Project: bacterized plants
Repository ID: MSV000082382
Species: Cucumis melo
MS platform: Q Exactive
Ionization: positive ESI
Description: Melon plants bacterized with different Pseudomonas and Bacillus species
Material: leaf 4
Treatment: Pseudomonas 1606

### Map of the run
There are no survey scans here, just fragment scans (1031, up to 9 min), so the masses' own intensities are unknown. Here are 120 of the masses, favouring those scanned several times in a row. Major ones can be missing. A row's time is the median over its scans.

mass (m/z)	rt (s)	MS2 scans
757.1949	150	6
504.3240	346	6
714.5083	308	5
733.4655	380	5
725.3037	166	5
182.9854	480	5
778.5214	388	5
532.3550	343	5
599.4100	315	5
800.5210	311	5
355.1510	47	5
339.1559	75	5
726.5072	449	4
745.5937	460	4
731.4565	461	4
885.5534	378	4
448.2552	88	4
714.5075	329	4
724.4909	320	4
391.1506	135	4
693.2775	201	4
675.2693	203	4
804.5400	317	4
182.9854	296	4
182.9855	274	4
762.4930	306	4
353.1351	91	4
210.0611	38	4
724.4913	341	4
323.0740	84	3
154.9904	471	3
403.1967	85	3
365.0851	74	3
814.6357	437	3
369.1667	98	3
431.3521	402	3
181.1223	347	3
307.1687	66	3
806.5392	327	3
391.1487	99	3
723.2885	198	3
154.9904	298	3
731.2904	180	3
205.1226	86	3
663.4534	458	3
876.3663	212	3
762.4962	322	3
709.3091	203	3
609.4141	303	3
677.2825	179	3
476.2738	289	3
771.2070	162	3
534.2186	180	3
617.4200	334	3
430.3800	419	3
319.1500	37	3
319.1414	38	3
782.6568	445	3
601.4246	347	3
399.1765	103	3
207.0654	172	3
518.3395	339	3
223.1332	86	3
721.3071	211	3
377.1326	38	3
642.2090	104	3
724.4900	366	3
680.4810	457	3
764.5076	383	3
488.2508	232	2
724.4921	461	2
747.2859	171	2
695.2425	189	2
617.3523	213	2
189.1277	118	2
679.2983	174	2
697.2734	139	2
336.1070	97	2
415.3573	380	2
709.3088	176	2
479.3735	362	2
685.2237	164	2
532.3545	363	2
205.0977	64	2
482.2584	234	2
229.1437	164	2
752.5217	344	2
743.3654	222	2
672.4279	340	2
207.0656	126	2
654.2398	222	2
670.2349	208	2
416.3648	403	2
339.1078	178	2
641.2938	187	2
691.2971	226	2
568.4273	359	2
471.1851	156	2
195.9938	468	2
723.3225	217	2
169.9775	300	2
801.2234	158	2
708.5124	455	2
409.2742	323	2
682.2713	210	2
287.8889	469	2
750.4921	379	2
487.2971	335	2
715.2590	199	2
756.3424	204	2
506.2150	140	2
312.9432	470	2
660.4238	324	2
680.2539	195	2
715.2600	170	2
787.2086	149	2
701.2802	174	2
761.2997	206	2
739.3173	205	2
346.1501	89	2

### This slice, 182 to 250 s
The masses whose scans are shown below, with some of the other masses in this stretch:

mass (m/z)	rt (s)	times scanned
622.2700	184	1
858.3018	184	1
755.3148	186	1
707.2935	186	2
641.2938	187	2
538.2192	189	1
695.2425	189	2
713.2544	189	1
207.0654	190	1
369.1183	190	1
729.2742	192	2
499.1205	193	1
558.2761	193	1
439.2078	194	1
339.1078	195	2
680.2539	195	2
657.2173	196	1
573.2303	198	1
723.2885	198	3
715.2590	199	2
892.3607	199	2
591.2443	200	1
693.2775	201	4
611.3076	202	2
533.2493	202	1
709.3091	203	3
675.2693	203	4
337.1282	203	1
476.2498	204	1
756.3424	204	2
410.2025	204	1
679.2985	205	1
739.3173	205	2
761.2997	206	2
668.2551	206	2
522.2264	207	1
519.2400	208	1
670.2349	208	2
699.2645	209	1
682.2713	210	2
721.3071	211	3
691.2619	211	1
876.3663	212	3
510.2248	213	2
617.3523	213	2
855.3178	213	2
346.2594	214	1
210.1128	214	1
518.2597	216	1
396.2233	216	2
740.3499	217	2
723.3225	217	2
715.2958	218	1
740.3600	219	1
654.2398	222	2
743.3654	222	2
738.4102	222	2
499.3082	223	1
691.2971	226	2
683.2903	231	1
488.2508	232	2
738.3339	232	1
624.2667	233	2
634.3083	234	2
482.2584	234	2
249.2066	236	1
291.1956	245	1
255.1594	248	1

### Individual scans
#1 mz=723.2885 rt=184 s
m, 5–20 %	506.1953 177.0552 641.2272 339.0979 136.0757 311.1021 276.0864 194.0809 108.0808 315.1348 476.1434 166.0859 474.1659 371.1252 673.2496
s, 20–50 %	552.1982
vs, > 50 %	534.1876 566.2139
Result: Small ions: 136.0757 C8H10NO+, 108.0808 C7H10N+.

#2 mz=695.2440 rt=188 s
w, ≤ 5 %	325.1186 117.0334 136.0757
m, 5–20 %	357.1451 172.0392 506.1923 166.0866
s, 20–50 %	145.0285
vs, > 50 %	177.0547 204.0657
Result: Ion formula probably C35H39N2O13+. This ion alone may not settle the call.
Peaks:
- 357.1451 = C19H21N2O5+
- 325.1186 = C18H17N2O4+
- 204.0657 = C11H10NO3+
- 177.0547 = C10H9O3+
- 172.0392 = C10H6NO2+
- 166.0866 = C9H12NO2+
- 145.0285 = C9H5O2+
- 136.0757 = C8H10NO+
- 117.0334 = C8H5O+

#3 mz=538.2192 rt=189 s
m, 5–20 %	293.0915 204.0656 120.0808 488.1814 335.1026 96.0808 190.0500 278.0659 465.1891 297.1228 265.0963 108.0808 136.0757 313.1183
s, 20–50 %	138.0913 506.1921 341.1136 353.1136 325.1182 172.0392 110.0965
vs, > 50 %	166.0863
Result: Likely formula C28H31N3O8 ([M+H]+, ion C28H32N3O8+).
Peaks:
- 506.1921 = C27H28N3O7+ (CH4O lost)
- 488.1814 = C27H26N3O6+
- 353.1136 = C19H17N2O5+
- 341.1136 = C18H17N2O5+
- 335.1026 = C19H15N2O4+
- 325.1182 = C18H17N2O4+
- 313.1183 = C17H17N2O4+
- 297.1228 = C17H17N2O3+
- 293.0915 = C17H13N2O3+
- 278.0659 = C13H12NO6+
- 265.0963 = C16H13N2O2+
- 204.0656 = C11H10NO3+
- 190.0500 = C10H8NO3+
- 172.0392 = C10H6NO2+
- 166.0863 = C9H12NO2+
- 138.0913 = C8H12NO+
- 136.0757 = C8H10NO+
- 120.0808 = C8H10N+
- 110.0965 = C7H12N+
- 108.0808 = C7H10N+
- 96.0808 = C6H10N+

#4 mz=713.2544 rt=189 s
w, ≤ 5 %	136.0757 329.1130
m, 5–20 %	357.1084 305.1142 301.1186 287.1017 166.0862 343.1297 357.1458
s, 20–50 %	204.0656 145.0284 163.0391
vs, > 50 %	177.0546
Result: Ion formula probably C35H41N2O14+.
Peaks:
- 357.1458 = C19H21N2O5+
- 357.1084 = C18H17N2O6+
- 343.1297 = C18H19N2O5+
- 329.1130 = C17H17N2O5+
- 305.1142 = C15H17N2O5+
- 301.1186 = C16H17N2O4+
- 287.1017 = C15H15N2O4+
- 204.0656 = C11H10NO3+
- 177.0546 = C10H9O3+
- 166.0862 = C9H12NO2+
- 163.0391 = C9H7O3+
- 145.0284 = C9H5O2+
- 136.0757 = C8H10NO+

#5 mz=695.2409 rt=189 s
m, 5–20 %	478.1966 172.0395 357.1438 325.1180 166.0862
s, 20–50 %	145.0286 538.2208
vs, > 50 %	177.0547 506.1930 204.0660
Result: Ranked ion formulas (unconfirmed): C30H39N4O15+, score 0.11.

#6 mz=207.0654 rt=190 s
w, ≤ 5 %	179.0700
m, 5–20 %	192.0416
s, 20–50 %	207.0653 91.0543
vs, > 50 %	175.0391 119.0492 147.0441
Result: Ion formula C11H11O4+; adduct and structure open. Likely class: Cinnamic acids and derivatives. May be an in-source fragment.
Peaks:
- 207.0653 = precursor
- 179.0700 = C10H11O3+ (CO lost)
- 175.0391 = C10H7O3+ (CH4O lost)
- 147.0441 = C9H7O2+ (C2H4O2 lost)
- 119.0492 = C8H7O+ (C3H4O3 lost)
- 91.0543 = C7H7+

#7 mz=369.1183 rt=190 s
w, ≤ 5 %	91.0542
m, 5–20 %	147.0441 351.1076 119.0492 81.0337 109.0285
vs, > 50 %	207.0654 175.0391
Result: Ion formula C17H21O9+; adduct and structure open. Likely class: Cinnamic acids and derivatives.
Peaks:
- 351.1076 = C17H19O8+ (H2O lost)
- 207.0654 = C11H11O4+
- 175.0391 = C10H7O3+
- 147.0441 = C9H7O2+
- 119.0492 = C8H7O+
- 109.0285 = C6H5O2+
- 91.0542 = C7H7+
- 81.0337 = C5H5O+

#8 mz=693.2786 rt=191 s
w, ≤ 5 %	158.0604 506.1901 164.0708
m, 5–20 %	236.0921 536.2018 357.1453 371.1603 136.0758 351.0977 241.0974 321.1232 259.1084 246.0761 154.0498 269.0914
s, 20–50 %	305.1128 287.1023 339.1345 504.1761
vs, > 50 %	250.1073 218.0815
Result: Small ions: 154.0498 C7H8NO3+, 136.0758 C8H10NO+.

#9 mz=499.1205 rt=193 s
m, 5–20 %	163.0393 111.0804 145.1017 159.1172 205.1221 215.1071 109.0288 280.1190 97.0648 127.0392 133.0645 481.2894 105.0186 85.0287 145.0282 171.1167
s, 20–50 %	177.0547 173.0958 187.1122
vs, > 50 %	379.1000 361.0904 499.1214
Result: Ranked ion formulas (unconfirmed): C23H24NaO11+, score 0.11. Small ions: 171.1167 C13H15+, 159.1172 C12H15+, 145.1017 C11H13+, 127.0392 C6H7O3+, 111.0804 C7H11O+, 109.0288 C6H5O2+, 105.0186 C3H5O4+, 97.0648 C6H9O+, 85.0287 C4H5O2+.

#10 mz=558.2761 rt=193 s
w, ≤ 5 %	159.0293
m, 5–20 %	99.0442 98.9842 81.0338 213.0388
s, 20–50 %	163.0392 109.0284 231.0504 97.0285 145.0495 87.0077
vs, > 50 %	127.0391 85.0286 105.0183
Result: Likely formula C23H40O14 ([M+NH4]+, ion C23H44NO14+).
Peaks:
- 231.0504 = C9H11O7+
- 213.0388 = C9H9O6+
- 163.0392 = C9H7O3+
- 159.0293 = C6H7O5+
- 145.0495 = C6H9O4+
- 127.0391 = C6H7O3+
- 109.0284 = C6H5O2+
- 105.0183 = C3H5O4+
- 99.0442 = C5H7O2+
- 97.0285 = C5H5O2+
- 87.0077 = C3H3O3+
- 85.0286 = C4H5O2+
- 81.0338 = C5H5O+

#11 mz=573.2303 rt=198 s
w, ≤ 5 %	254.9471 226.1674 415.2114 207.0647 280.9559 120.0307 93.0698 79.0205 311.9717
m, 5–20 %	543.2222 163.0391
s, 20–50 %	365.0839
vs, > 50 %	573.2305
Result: Likely formula C28H38O11 ([M+Na]+, ion C28H38NaO11+).
Peaks:
- 573.2305 = precursor
- 543.2222 = C27H36NaO10+ (CH2O lost)
- 415.2114 = C24H31O6+
- 365.0839 = C15H18NaO9+
- 207.0647 = C11H11O4+
- 163.0391 = C9H7O3+
- 93.0698 = C7H9+
Chance of each structure for C28H38O11 [M+Na]+:
- CC(C=CC1(O)C(C)CC(=O)CC1(C)C)OC1OC(COC(=O)C=Cc2ccc(O)c(O)c2)C(O)C(O)C1O 0.38
- not listed 0.62

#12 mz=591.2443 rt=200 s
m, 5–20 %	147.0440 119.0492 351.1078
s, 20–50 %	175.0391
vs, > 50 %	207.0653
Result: Ion formula C30H39O12+; adduct and structure open.
Peaks:
- 351.1078 = C17H19O8+
- 207.0653 = C11H11O4+
- 175.0391 = C10H7O3+
- 147.0440 = C9H7O2+
- 119.0492 = C8H7O+

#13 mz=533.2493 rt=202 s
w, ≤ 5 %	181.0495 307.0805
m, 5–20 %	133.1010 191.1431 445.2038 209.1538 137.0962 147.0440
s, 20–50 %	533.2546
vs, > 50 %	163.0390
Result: Ranked ion formulas (unconfirmed): C27H37N2O9+, score 0.39. Small ions: 137.0962 C9H13O+, 133.1010 C10H13+.

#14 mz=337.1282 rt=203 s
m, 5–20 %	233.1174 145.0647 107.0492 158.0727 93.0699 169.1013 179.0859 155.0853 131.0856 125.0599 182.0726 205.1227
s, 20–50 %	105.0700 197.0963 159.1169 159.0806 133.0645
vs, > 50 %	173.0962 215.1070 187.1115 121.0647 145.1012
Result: Ion formula C17H21O7+; adduct and structure open.
Peaks:
- 233.1174 = C14H17O3+
- 215.1070 = C14H15O2+
- 205.1227 = C13H17O2+
- 197.0963 = C14H13O+
- 187.1115 = C13H15O+
- 179.0859 = C14H11+
- 173.0962 = C12H13O+
- 169.1013 = C13H13+
- 159.1169 = C12H15+
- 159.0806 = C11H11O+
- 158.0727 = C11H10O+•
- 155.0853 = C12H11+
- 145.1012 = C11H13+
- 145.0647 = C10H9O+
- 133.0645 = C9H9O+
- 131.0856 = C10H11+
- 125.0599 = C7H9O2+
- 121.0647 = C8H9O+
- 107.0492 = C7H7O+
- 105.0700 = C8H9+
- 93.0699 = C7H9+

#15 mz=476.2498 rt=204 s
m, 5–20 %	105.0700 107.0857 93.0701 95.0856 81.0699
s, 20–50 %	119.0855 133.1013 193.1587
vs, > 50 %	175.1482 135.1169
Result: Likely formula C22H34O10 ([M+NH4]+, ion C22H38NO10+). Likely class: Prenol lipids.
Peaks:
- 193.1587 = C13H21O+
- 175.1482 = C13H19+
- 135.1169 = C10H15+
- 133.1013 = C10H13+
- 119.0855 = C9H11+
- 107.0857 = C8H11+
- 105.0700 = C8H9+
- 95.0856 = C7H11+
- 93.0701 = C7H9+
- 81.0699 = C6H9+

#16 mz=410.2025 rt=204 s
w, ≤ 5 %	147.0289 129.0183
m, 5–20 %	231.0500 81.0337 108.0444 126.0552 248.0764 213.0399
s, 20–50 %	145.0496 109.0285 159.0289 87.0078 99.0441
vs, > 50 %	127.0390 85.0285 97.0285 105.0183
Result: Likely formula C17H28O10 ([M+NH4]+, ion C17H32NO10+).
Peaks:
- 248.0764 = C9H14NO7+
- 213.0399 = C9H9O6+
- 159.0289 = C6H7O5+
- 147.0289 = C5H7O5+
- 145.0496 = C6H9O4+
- 129.0183 = C5H5O4+
- 127.0390 = C6H7O3+
- 109.0285 = C6H5O2+
- 105.0183 = C3H5O4+
- 99.0441 = C5H7O2+
- 97.0285 = C5H5O2+
- 87.0078 = C3H3O3+
- 85.0285 = C4H5O2+
- 81.0337 = C5H5O+
Chance of each structure for C17H28O10 [M+NH4]+:
- CCCCCCCC(=O)OC1OC(COC(=O)CC(=O)O)C(O)C(O)C1O (in silico) 0.19
- not listed 0.81

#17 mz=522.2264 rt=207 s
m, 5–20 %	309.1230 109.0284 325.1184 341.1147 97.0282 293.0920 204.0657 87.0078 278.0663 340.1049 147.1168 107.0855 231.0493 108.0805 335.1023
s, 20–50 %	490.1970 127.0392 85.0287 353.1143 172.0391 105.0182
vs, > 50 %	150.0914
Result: Likely formula C28H31N3O7 ([M+H]+, ion C28H32N3O7+).
Peaks:
- 490.1970 = C27H28N3O6+ (CH4O lost)
- 353.1143 = C19H17N2O5+
- 341.1147 = C18H17N2O5+
- 335.1023 = C19H15N2O4+
- 325.1184 = C18H17N2O4+
- 309.1230 = C18H17N2O3+
- 293.0920 = C17H13N2O3+
- 278.0663 = C13H12NO6+
- 231.0493 = C9H11O7+
- 204.0657 = C11H10NO3+
- 172.0391 = C10H6NO2+
- 150.0914 = C9H12NO+
- 147.1168 = C11H15+
- 127.0392 = C6H7O3+
- 109.0284 = C6H5O2+
- 108.0805 = C7H10N+
- 107.0855 = C8H11+
- 105.0182 = C3H5O4+
- 97.0282 = C5H5O2+
- 87.0078 = C3H3O3+
- 85.0287 = C4H5O2+

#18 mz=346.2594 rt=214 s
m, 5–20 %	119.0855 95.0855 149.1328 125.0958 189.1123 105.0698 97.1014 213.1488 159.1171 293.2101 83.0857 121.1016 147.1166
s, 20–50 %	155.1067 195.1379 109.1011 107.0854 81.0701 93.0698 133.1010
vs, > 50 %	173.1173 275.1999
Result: Likely formula C18H32O5 ([M+NH4]+, ion C18H36NO5+). Likely class: Fatty Acyls.
Peaks:
- 275.1999 = C18H27O2+
- 213.1488 = C12H21O3+
- 189.1123 = C9H17O4+
- 173.1173 = C9H17O3+
- 159.1171 = C12H15+
- 155.1067 = C9H15O2+
- 149.1328 = C11H17+
- 147.1166 = C11H15+
- 133.1010 = C10H13+
- 125.0958 = C8H13O+
- 121.1016 = C9H13+
- 119.0855 = C9H11+
- 109.1011 = C8H13+
- 107.0854 = C8H11+
- 105.0698 = C8H9+
- 97.1014 = C7H13+
- 95.0855 = C7H11+
- 93.0698 = C7H9+
- 83.0857 = C6H11+
- 81.0701 = C6H9+

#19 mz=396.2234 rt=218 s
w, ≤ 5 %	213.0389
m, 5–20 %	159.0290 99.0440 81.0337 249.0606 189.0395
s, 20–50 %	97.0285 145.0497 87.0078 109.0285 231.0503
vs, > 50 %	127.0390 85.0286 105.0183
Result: Likely formula C17H30O9 ([M+NH4]+, ion C17H34NO9+). Likely class: Fatty Acyls.
Peaks:
- 213.0389 = C9H9O6+
- 189.0395 = C7H9O6+
- 159.0290 = C6H7O5+
- 145.0497 = C6H9O4+
- 127.0390 = C6H7O3+
- 109.0285 = C6H5O2+
- 105.0183 = C3H5O4+
- 99.0440 = C5H7O2+
- 97.0285 = C5H5O2+
- 87.0078 = C3H3O3+
- 85.0286 = C4H5O2+
- 81.0337 = C5H5O+
Chance of each structure for C17H30O9 [M+NH4]+:
- CCCCCCCCOC1OC(COC(=O)CC(=O)O)C(O)C(O)C1O (in silico) 0.17
- not listed 0.83

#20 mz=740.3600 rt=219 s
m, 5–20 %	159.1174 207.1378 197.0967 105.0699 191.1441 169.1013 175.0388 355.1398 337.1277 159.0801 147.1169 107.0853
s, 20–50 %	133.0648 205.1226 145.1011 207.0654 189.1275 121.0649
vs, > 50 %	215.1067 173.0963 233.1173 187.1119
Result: Ranked ion formulas (unconfirmed): C47H50NO7+, score 0.35; C35H54N3O14+, score 0.11. Small ions: 169.1013 C13H13+, 159.1174 C12H15+, 147.1169 C11H15+, 145.1011 C11H13+, 121.0649 C8H9O+, 107.0853 C8H11+, 105.0699 C8H9+.

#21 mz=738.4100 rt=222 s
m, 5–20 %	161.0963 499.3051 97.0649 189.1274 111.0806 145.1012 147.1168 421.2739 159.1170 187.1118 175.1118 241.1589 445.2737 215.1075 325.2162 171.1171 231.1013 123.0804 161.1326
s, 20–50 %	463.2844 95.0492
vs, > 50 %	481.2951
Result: C38H56O13, [M+NH4]+: Cucurbitacin B 2-O-beta-D-glucoside or an isomer (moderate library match). CC(=O)OC(C)(C)C=CC(=O)C(C)(O)C1C(O)CC2(C)C3CC=C4C(CC(OC5OC(CO)C(O)C(O)C5O)C(=O)C4(C)C)C3(C)C(=O)CC12C. Compound class: Lipids and lipid-like molecules > Steroids and steroid derivatives.
Peaks:
- 481.2951 = C30H41O5+
- 421.2739 = C28H37O3+
- 325.2162 = C22H29O2+
- 241.1589 = C17H21O+
- 231.1013 = C14H15O3+
- 189.1274 = C13H17O+
- 187.1118 = C13H15O+
- 175.1118 = C12H15O+
- 171.1171 = C13H15+
- 161.1326 = C12H17+
- 161.0963 = C11H13O+
- 159.1170 = C12H15+
- 147.1168 = C11H15+
- 145.1012 = C11H13+
- 123.0804 = C8H11O+
- 111.0806 = C7H11O+
- 97.0649 = C6H9O+
- 95.0492 = C6H7O+

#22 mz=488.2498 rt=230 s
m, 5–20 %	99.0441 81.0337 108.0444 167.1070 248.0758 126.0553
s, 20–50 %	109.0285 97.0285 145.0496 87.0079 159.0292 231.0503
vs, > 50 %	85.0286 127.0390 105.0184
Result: Likely formula C23H34O10 ([M+NH4]+, ion C23H38NO10+).
Peaks:
- 248.0758 = C9H14NO7+
- 231.0503 = C9H11O7+
- 167.1070 = C10H15O2+
- 159.0292 = C6H7O5+
- 145.0496 = C6H9O4+
- 127.0390 = C6H7O3+
- 109.0285 = C6H5O2+
- 105.0184 = C3H5O4+
- 99.0441 = C5H7O2+
- 97.0285 = C5H5O2+
- 87.0079 = C3H3O3+
- 85.0286 = C4H5O2+
- 81.0337 = C5H5O+
Chance of each structure for C23H34O10 [M+NH4]+:
- CC(C)(C)c1cc(OC2OC(COC(=O)CC(=O)O)C(O)C(O)C2O)cc(C(C)(C)C)c1O (in silico) 0.10
- not listed 0.90

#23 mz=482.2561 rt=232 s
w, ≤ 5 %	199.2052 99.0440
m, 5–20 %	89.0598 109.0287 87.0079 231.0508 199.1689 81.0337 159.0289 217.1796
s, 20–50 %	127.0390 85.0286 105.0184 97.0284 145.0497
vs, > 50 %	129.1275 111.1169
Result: Ranked ion formulas (unconfirmed): C28H36NO6+, score 0.15. Small ions: 159.0289 C6H7O5+, 145.0497 C6H9O4+, 129.1275 C8H17O+, 127.0390 C6H7O3+, 111.1169 C8H15+, 109.0287 C6H5O2+, 105.0184 C3H5O4+, 97.0284 C5H5O2+, 89.0598 C4H9O2+, 87.0079 C3H3O3+, 85.0286 C4H5O2+, 81.0337 C5H5O+. Often a marker: 89.0598 (polyethylene glycol unit); isomers are possible.

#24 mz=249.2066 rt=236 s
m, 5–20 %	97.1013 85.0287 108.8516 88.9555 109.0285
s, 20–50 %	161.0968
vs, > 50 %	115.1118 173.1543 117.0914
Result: Likely formula C13H28O4 ([M+H]+, ion C13H29O4+).
Peaks:
- 173.1543 = C10H21O2+ (C3H8O2 lost)
- 117.0914 = C6H13O2+
- 115.1118 = C7H15O+
- 97.1013 = C7H13+
- 85.0287 = C4H5O2+

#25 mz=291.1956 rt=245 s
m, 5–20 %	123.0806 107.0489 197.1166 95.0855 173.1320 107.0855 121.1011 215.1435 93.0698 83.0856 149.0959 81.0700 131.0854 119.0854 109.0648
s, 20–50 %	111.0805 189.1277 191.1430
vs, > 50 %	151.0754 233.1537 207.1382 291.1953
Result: Ion formula C18H27O3+; adduct and structure open.
Peaks:
- 291.1953 = precursor
- 233.1537 = C15H21O2+ (C3H6O lost)
- 215.1435 = C15H19O+ (C3H8O2 lost)
- 207.1382 = C13H19O2+ (C5H8O lost)
- 197.1166 = C11H17O3+ (C7H10 lost)
- 191.1430 = C13H19O+
- 189.1277 = C13H17O+
- 173.1320 = C13H17+
- 151.0754 = C9H11O2+
- 149.0959 = C10H13O+
- 131.0854 = C10H11+
- 123.0806 = C8H11O+
- 121.1011 = C9H13+
- 119.0854 = C9H11+
- 111.0805 = C7H11O+
- 109.0648 = C7H9O+
- 107.0855 = C8H11+
- 107.0489 = C7H7O+
- 95.0855 = C7H11+
- 93.0698 = C7H9+
- 83.0856 = C6H11+
- 81.0700 = C6H9+

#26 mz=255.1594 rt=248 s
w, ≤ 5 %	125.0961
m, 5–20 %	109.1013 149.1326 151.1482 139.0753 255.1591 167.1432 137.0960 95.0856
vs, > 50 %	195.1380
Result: Ion formula C14H23O4+; adduct and structure open.
Peaks:
- 255.1591 = precursor
- 195.1380 = C12H19O2+ (C2H4O2 lost)
- 167.1432 = C11H19O+ (C3H4O3 lost)
- 151.1482 = C11H19+
- 149.1326 = C11H17+
- 139.0753 = C8H11O2+
- 137.0960 = C9H13O+
- 125.0961 = C8H13O+
- 109.1013 = C8H13+
- 95.0856 = C7H11+

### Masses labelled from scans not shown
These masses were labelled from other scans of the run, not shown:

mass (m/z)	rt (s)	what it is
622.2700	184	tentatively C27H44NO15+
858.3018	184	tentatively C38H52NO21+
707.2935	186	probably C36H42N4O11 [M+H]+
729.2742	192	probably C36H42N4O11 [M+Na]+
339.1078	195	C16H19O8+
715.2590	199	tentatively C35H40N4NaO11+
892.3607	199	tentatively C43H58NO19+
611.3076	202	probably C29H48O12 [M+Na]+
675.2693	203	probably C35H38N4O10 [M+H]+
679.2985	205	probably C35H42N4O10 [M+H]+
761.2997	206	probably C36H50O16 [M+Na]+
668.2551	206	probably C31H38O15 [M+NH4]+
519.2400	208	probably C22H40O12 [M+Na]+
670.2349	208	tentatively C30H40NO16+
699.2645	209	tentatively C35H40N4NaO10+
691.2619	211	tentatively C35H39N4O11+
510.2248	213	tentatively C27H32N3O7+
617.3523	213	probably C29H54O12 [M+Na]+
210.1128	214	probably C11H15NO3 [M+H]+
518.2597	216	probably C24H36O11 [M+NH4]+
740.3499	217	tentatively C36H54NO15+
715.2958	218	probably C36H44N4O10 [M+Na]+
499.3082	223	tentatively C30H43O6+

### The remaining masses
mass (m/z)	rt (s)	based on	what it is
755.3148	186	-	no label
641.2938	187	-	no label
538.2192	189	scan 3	probably C28H31N3O8 [M+H]+
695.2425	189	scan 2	tentatively C35H39N2O13+
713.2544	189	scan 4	tentatively C35H41N2O14+
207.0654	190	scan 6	C11H11O4+
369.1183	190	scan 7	C17H21O9+
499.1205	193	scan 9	no label
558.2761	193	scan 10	probably C23H40O14 [M+NH4]+
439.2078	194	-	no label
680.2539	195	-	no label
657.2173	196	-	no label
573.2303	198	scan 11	probably C28H38O11 [M+Na]+
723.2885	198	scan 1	no label
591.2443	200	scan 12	C30H39O12+
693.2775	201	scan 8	no label
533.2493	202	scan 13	no label
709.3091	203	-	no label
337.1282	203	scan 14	C17H21O7+
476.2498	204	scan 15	probably C22H34O10 [M+NH4]+
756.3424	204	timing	probably [M+NH4]+ of the molecule that gives 761.2997 (C36H50O16)
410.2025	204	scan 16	probably C17H28O10 [M+NH4]+
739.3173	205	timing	probably [M+H]+ of the molecule that gives 761.2997 (C36H50O16)
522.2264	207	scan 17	probably C28H31N3O7 [M+H]+
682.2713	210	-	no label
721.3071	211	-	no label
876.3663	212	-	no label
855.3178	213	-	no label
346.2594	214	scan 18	probably C18H32O5 [M+NH4]+
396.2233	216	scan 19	probably C17H30O9 [M+NH4]+
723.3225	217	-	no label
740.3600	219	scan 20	no label
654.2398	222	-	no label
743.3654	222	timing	probably [M+Na]+ of the molecule that gives 738.4102 (tentatively Cucurbitacin B 2-O-beta-D-glucoside or an isomer)
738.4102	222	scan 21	tentatively Cucurbitacin B 2-O-beta-D-glucoside or an isomer, C38H56O13 [M+NH4]+
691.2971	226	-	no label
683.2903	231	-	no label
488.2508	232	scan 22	probably C23H34O10 [M+NH4]+
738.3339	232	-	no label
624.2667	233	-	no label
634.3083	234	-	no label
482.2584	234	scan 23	no label
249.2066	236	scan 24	probably C13H28O4 [M+H]+
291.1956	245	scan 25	C18H27O3+
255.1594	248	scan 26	C14H23O4+

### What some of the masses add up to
- At 206 s, 3 masses probably come from one molecule, C36H50O16: 761.2997 [M+Na]+, 739.3173 [M+H]+ and 756.3424 [M+NH4]+.
- At 222 s, 2 masses probably come from one molecule, tentatively Cucurbitacin B 2-O-beta-D-glucoside or an isomer (C38H56O13): 738.4102 [M+NH4]+ and 743.3654 [M+Na]+.